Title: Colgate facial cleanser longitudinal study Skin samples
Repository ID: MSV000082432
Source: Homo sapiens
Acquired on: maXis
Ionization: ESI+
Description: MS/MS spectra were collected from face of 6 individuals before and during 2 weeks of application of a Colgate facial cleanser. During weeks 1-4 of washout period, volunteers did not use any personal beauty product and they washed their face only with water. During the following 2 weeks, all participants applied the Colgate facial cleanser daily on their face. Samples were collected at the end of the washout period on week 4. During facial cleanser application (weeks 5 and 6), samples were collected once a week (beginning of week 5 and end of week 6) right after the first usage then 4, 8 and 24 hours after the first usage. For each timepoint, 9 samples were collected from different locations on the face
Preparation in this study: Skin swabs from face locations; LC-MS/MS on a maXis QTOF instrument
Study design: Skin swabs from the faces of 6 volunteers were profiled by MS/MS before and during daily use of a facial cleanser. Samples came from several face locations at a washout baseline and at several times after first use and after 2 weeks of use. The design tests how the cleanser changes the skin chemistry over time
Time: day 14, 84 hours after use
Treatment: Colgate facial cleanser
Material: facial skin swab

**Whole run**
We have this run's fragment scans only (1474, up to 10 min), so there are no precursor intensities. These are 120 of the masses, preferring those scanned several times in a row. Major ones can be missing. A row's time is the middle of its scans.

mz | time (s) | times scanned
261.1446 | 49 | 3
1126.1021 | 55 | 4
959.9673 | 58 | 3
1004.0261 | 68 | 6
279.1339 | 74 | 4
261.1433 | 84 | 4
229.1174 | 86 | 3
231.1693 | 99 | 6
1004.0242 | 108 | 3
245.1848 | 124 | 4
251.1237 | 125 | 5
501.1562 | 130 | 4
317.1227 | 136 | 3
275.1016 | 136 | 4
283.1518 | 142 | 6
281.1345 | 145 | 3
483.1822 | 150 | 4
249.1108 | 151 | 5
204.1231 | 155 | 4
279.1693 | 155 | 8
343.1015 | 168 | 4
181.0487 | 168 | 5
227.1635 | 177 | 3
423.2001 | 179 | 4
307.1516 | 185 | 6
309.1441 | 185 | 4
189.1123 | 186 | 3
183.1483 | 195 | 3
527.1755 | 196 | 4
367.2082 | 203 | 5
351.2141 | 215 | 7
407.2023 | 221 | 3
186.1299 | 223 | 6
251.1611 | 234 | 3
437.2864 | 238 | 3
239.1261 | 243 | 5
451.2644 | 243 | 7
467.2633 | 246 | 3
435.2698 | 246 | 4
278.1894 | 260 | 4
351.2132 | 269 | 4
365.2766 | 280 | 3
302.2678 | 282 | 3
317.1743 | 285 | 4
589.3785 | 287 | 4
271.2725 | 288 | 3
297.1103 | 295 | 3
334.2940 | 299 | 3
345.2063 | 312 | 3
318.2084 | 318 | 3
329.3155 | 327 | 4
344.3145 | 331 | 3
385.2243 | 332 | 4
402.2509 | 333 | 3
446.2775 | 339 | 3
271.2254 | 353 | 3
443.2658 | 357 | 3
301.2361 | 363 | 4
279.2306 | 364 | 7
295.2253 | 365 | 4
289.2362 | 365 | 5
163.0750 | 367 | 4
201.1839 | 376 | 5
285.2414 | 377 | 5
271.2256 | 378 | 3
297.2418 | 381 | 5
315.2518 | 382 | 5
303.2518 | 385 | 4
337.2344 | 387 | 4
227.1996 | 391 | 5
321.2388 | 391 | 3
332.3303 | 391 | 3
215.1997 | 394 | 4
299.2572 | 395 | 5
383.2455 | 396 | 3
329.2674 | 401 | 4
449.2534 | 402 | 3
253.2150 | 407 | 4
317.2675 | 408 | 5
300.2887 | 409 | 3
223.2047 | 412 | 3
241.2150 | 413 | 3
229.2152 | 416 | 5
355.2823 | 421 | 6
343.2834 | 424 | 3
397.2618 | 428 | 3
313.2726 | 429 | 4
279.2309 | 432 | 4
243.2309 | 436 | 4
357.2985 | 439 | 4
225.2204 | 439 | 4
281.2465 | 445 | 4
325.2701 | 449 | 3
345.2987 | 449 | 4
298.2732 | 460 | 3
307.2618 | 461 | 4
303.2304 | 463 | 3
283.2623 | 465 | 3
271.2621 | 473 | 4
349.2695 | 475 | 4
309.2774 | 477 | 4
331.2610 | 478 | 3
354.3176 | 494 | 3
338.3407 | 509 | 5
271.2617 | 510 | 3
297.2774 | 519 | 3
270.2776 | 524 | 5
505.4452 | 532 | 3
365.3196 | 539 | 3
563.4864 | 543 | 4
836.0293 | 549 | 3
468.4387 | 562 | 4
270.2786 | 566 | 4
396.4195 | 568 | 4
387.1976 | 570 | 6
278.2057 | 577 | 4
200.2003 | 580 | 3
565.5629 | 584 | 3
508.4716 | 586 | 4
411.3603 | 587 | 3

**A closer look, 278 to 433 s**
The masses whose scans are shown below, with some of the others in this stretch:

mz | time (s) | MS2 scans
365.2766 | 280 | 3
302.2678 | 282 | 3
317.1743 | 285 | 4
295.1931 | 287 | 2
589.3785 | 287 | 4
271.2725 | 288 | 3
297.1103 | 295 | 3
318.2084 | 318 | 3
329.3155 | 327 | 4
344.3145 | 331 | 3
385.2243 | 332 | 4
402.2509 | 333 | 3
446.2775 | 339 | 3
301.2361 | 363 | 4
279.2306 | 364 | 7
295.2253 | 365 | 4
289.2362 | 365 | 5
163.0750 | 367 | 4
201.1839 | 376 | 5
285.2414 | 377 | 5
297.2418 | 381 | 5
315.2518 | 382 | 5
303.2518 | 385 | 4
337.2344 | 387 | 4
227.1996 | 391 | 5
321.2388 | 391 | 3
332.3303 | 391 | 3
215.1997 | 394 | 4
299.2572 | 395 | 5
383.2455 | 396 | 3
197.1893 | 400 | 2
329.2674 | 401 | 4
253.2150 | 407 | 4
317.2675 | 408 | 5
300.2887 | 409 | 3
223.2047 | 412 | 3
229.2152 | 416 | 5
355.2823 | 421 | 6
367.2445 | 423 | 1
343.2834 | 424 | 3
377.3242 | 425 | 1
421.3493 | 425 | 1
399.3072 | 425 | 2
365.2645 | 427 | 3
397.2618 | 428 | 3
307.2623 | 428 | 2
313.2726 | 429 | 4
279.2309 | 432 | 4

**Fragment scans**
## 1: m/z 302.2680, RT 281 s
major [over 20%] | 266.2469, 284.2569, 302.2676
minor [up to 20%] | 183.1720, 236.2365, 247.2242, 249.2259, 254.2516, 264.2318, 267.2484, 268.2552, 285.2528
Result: Tentative composition C17H36NO3+. This scan alone may not settle the call.
Assigned peaks:
- 236.2365 = C16H30N+
- 266.2469 = C17H32NO+ loss of 2 H2O
- 284.2569 = C17H34NO2+ loss of H2O
- 302.2676 = C17H36NO3+ precursor

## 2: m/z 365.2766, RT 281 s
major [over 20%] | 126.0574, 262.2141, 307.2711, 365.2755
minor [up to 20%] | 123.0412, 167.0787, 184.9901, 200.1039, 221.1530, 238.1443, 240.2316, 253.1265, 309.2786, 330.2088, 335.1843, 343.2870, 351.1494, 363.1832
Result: [M+Na]+ of C19H38N2O3; probably Lauramidopropyl betaine, CCCCCCCCCCCC(=O)NCCC[N+](C)(C)CC(=O)[O-] or a near isomer.

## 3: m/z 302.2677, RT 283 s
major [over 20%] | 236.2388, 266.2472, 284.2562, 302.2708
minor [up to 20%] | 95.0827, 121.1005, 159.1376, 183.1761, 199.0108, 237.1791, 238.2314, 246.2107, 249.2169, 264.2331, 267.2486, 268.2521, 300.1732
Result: Tentative composition C17H36NO3+. This scan alone may not settle the call.
Assigned peaks:
- 121.1005 = C9H13+
- 159.1376 = C9H19O2+
- 236.2388 = C16H30N+
- 266.2472 = C17H32NO+ loss of 2 H2O
- 284.2562 = C17H34NO2+ loss of H2O
- 302.2708 = C17H36NO3+ precursor

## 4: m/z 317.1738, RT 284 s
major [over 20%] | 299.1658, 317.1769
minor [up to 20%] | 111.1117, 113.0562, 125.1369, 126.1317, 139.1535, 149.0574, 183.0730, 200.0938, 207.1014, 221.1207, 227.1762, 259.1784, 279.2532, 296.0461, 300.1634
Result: C19H25O4+; most likely C19H24O4 as [M+H]+. No structure assigned. This scan alone may not settle the call.
Assigned peaks:
- 207.1014 = C12H15O3+
- 299.1658 = C19H23O3+ loss of H2O
- 317.1769 = C19H25O4+ precursor

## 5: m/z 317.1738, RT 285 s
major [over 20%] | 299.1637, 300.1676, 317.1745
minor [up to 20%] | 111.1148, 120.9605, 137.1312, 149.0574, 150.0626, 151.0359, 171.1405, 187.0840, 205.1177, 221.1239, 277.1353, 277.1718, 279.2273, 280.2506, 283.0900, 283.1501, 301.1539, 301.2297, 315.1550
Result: C19H25O4+; most likely C19H24O4 as [M+H]+. No structure assigned. This scan alone may not settle the call.
Assigned peaks:
- 137.1312 = C10H17+
- 299.1637 = C19H23O3+ loss of H2O
- 317.1745 = C19H25O4+ precursor

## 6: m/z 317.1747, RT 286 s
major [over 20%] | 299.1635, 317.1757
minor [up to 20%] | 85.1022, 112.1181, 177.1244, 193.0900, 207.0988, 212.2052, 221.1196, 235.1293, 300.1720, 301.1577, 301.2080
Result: Tentative composition C14H30NaO4S+. Another ion of the same compound would help confirm this.
Assigned peaks:
- 85.1022 = C6H13+
- 193.0900 = C8H17O3S+
- 221.1196 = C10H21O3S+ loss of C4H9NaO
- 299.1635 = C14H28NaO3S+ loss of H2O
- 317.1757 = C14H30NaO4S+ precursor

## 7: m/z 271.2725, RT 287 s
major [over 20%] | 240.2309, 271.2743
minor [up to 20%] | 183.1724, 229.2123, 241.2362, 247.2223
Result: Tentative composition C16H35N2O+. This scan alone may not settle the call.
Assigned peaks:
- 240.2309 = C15H30NO+ loss of CH5N
- 271.2743 = C16H35N2O+ precursor

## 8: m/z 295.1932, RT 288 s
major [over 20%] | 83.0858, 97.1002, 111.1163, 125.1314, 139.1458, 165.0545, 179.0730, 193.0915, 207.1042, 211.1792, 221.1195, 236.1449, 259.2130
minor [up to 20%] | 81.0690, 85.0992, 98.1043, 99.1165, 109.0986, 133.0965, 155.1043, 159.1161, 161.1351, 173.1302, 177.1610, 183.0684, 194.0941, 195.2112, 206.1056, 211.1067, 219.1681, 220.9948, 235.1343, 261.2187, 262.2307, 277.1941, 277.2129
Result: C14H31O4S+; most likely C14H30O4S as [M+H]+. No structure assigned.
Candidates for C14H30O4S [M+H]+, with the chance of each:
- sodium-tetradecyl-sulfate, CCCCC(CC)CCC(CC(C)C)OS(=O)(=O)O, p=25%
- 8-hydroxytetradecane-3-sulfonic acid, CCCCCCC(O)CCCCC(CC)S(=O)(=O)O, p=5%
- 8-hydroxytetradecane-4-sulfonic acid, CCCCCCC(O)CCCC(CCC)S(=O)(=O)O, p=4%
- 8-hydroxytetradecane-5-sulfonic acid, CCCCCCC(O)CCC(CCCC)S(=O)(=O)O, p=4%
- 11-hydroxytetradecane-7-sulfonic acid, CCCCCCC(CCCC(O)CCC)S(=O)(=O)O, p=3%
- not listed, p=59%
Assigned peaks:
- 81.0690 = C6H9+
- 83.0858 = C6H11+
- 97.1002 = C7H13+
- 99.1165 = C7H15+
- 111.1163 = C8H15+
- 125.1314 = C9H17+
- 159.1161 = C12H15+
- 161.1351 = C9H21S+
- 179.0730 = C7H15O3S+
- 183.0684 = C6H15O4S+
- 195.2112 = C14H27+
- 207.1042 = C9H19O3S+ loss of C5H12O
- 221.1195 = C10H21O3S+ loss of C4H10O
- 235.1343 = C11H23O3S+ loss of C3H8O

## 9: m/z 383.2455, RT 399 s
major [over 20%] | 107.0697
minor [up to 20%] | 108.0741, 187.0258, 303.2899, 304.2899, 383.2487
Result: [M+H]+ of C18H38O6S; probably 2-(2-tetradecoxyethoxy)ethyl hydrogen sulfate, CCCCCCCCCCCCCCOCCOCCOS(=O)(=O)O or a near isomer.
Assigned peaks:
- 107.0697 = C4H11O3+
- 187.0258 = C4H11O6S+
- 303.2899 = C18H39O3+ loss of SO3
- 383.2487 = C18H39O6S+ precursor

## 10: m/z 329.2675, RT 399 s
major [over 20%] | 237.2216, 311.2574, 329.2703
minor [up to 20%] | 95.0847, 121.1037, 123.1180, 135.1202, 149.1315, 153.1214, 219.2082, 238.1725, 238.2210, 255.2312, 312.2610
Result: Probably MG 16:1, C19H36O4, as [M+H]+.
Assigned peaks:
- 95.0847 = C7H11+
- 123.1180 = C9H15+
- 149.1315 = C11H17+
- 237.2216 = C16H29O+ loss of C3H8O3
- 255.2312 = C16H31O2+ loss of C3H6O2
- 311.2574 = C19H35O3+ loss of H2O
- 329.2703 = C19H37O4+ precursor

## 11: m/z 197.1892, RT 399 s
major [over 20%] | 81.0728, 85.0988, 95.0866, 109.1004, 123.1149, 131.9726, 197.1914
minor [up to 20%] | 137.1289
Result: C13H25O+; most likely C13H26O2 as [M+H-H2O]+. No structure assigned. This scan alone may not settle the call.
Candidates for C13H26O2 [M+H-H2O]+, with the chance of each:
- Tridecanoic acid, CCCCCCCCCCCCC(=O)O, p=26%
- not listed, p=74%
Assigned peaks:
- 95.0866 = C7H11+
- 109.1004 = C8H13+ loss of C5H12O
- 197.1914 = C13H25O+ precursor

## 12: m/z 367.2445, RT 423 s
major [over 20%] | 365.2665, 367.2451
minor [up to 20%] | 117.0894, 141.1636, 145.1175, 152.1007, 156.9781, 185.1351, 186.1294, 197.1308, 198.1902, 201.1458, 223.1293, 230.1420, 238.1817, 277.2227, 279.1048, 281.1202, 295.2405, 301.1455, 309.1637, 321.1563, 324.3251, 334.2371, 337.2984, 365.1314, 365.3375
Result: Composition C19H36NaO5+; not identified further. Another ion of the same compound would help confirm this.

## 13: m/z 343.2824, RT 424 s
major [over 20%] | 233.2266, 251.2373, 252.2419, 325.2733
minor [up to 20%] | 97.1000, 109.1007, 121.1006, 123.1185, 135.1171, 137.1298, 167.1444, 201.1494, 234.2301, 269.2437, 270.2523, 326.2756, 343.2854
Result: C20H39O4+; most likely C20H38O4 as [M+H]+. No structure assigned.
Assigned peaks:
- 97.1000 = C7H13+
- 109.1007 = C8H13+
- 121.1006 = C9H13+
- 135.1171 = C10H15+
- 201.1494 = C11H21O3+
- 233.2266 = C17H29+
- 251.2373 = C17H31O+ loss of C3H8O3
- 325.2733 = C20H37O3+ loss of H2O
- 343.2854 = C20H39O4+ precursor

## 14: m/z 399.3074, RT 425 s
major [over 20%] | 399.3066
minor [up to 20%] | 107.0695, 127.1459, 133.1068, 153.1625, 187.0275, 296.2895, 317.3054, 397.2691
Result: C21H44NaO5+; most likely C21H44O5 as [M+Na]+. No structure assigned. Another ion of the same compound would help confirm this.
Assigned peaks:
- 107.0695 = C4H11O3+
- 153.1625 = C11H21+
- 317.3054 = C19H41O3+ loss of C2H3NaO2
- 399.3066 = C21H44NaO5+ precursor

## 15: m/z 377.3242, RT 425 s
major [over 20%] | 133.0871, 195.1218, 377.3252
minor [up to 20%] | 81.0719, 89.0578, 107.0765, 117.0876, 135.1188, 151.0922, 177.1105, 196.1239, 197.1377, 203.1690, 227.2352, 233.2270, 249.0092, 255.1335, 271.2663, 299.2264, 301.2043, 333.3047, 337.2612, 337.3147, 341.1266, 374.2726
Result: Appears at about the same time as scan 14, and together they fit one molecule, C21H44O5, as [M+Na]+ there and [M+H]+ here. The ion is then C21H45O5+.
Candidates for C21H44O5 [M+H]+, with the chance of each:
- 2-[2-[2-(2-tridecoxyethoxy)ethoxy]ethoxy]ethanol, CCCCCCCCCCCCCOCCOCCOCCOCCO, p=31%
- 2-[2-[2-(2-tridecan-7-yloxyethoxy)ethoxy]ethoxy]ethanol, CCCCCCC(CCCCCC)OCCOCCOCCOCCO, p=4%
- 2-[2-[2-(2-tridecan-6-yloxyethoxy)ethoxy]ethoxy]ethanol, CCCCCCCC(CCCCC)OCCOCCOCCOCCO, p=4%
- 1-[2-[2-[2-(2-hexoxyethoxy)ethoxy]ethoxy]ethoxy]heptane, CCCCCCCOCCOCCOCCOCCOCCCCCC, p=4%
- 2-[2-[2-(2-tridecan-5-yloxyethoxy)ethoxy]ethoxy]ethanol, CCCCCCCCC(CCCC)OCCOCCOCCOCCO, p=4%
- not listed, p=53%
Assigned peaks:
- 195.1218 = C8H19O5+
- 227.2352 = C15H31O+
- 377.3252 = C21H45O5+ precursor

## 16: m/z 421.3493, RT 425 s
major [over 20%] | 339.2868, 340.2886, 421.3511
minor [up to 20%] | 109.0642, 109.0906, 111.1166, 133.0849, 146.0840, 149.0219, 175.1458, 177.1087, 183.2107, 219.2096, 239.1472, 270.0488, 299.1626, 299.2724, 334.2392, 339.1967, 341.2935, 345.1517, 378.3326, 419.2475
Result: C23H49O6+; most likely C23H48O6 as [M+H]+. No structure assigned. This scan alone may not settle the call.
Candidates for C23H48O6 [M+H]+, with the chance of each:
- 2-[2-[2-[2-(2-tridecoxyethoxy)ethoxy]ethoxy]ethoxy]ethanol, CCCCCCCCCCCCCOCCOCCOCCOCCOCCO, p=30%
- CCCCCCCOCCOCCOCCOCCOCCOCCCCCC, p=8%
- CCCCCCCCOCCOCCOCCOCCOCCOCCCCC, p=8%
- CCC(CCCCCCOCCOCCOCCOCCOCCO)CC(C)C, p=4%
- CCCCCCCC(CCCCC)OCCOCCOCCOCCOCCO, p=4%
- not listed, p=46%
Assigned peaks:
- 109.0642 = C7H9O+
- 111.1166 = C8H15+
- 183.2107 = C13H27+
- 219.2096 = C16H27+
- 239.1472 = C10H23O6+
- 339.2868 = C21H39O3+
- 421.3511 = C23H49O6+ precursor

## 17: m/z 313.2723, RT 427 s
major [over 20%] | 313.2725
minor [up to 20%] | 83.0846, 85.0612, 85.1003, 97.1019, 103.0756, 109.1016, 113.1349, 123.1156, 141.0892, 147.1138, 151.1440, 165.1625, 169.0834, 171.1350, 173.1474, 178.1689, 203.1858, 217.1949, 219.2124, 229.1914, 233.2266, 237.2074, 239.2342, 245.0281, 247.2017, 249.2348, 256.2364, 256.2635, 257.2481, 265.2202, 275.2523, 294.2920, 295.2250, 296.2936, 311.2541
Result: Tentative composition C19H37O3+.

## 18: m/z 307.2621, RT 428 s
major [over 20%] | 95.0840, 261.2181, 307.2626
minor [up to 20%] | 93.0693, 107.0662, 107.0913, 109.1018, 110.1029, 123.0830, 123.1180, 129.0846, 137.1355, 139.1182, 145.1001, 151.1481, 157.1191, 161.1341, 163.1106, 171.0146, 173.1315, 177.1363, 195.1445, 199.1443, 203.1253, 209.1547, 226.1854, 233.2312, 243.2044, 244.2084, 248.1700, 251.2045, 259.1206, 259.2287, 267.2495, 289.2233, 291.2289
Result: Composition C20H35O2+; not identified further.

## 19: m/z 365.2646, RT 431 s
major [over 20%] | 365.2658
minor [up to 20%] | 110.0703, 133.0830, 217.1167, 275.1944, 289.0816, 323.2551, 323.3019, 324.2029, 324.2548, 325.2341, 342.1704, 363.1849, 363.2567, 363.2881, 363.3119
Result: Comes out with scan 13, and the two masses fit one molecule, C20H38O4, as [M+H]+ there and [M+Na]+ here. From this scan alone: Tentative composition C22H37O4+. This scan alone may not settle the call.

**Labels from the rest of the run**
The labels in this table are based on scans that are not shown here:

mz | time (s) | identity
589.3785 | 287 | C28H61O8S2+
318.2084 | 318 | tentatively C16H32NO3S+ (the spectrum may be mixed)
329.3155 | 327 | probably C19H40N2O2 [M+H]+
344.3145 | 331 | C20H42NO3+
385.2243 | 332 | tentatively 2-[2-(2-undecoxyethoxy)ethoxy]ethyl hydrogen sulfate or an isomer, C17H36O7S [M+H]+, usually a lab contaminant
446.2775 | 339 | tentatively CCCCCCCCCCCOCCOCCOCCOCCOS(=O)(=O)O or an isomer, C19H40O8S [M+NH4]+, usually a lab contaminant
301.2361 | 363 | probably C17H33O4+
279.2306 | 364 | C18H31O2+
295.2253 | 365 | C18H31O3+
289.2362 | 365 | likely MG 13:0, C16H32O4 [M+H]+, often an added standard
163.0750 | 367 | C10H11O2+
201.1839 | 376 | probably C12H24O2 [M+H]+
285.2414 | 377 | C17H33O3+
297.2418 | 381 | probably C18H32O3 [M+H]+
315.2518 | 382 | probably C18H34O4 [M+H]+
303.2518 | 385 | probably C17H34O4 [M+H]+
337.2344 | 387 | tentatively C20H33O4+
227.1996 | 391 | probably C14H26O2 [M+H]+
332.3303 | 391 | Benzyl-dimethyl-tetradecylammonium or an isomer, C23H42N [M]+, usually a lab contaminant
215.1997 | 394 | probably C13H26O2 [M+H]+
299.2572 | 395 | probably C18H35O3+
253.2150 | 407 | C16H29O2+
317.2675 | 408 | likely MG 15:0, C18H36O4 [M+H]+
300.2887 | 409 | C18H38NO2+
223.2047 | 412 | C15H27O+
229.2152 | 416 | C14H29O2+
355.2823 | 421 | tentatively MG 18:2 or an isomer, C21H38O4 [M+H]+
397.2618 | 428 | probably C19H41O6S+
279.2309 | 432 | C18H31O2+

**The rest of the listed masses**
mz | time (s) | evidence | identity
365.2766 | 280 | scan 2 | likely Lauramidopropyl betaine or an isomer, C19H38N2O3 [M+Na]+, usually a lab contaminant
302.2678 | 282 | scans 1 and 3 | tentatively C17H36NO3+
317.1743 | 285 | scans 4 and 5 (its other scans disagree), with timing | probably C19H24O4 [M+H]+, though it may just be [M+Na]+ of the molecule that gives 295.1931 (C14H30O4S)
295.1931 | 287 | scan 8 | probably C14H30O4S [M+H]+
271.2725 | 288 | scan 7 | tentatively C16H35N2O+
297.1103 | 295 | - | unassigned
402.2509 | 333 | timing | probably [M+NH4]+ of the molecule that gives 385.2243 (C17H36O7S), usually a lab contaminant
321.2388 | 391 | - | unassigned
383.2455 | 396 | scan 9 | likely 2-(2-tetradecoxyethoxy)ethyl hydrogen sulfate or an isomer, C18H38O6S [M+H]+, usually a lab contaminant
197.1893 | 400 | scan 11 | probably C13H26O2 [M+H-H2O]+
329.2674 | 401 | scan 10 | likely MG 16:1, C19H36O4 [M+H]+
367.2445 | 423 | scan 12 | probably C19H36NaO5+
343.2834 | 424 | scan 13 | probably C20H38O4 [M+H]+
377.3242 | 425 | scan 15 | probably C21H44O5 [M+H]+
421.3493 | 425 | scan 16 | probably C23H48O6 [M+H]+
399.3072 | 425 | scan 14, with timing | probably [M+Na]+ of the molecule that gives 377.3242 (C21H44O5)
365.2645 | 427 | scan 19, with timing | tentatively C22H37O4+, though it may just be [M+Na]+ of the molecule that gives 343.2834 (C20H38O4)
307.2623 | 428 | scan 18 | probably C20H35O2+
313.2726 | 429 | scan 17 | tentatively C19H37O3+

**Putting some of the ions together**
- At 332 s, 2 masses probably come from one molecule, tentatively 2-[2-(2-undecoxyethoxy)ethoxy]ethyl hydrogen sulfate or an isomer (C17H36O7S), usually a lab contaminant: 385.2243 [M+H]+ and 402.2509 [M+NH4]+.
- At 425 s, 2 masses probably come from one molecule, C21H44O5: 377.3242 [M+H]+ and 399.3072 [M+Na]+.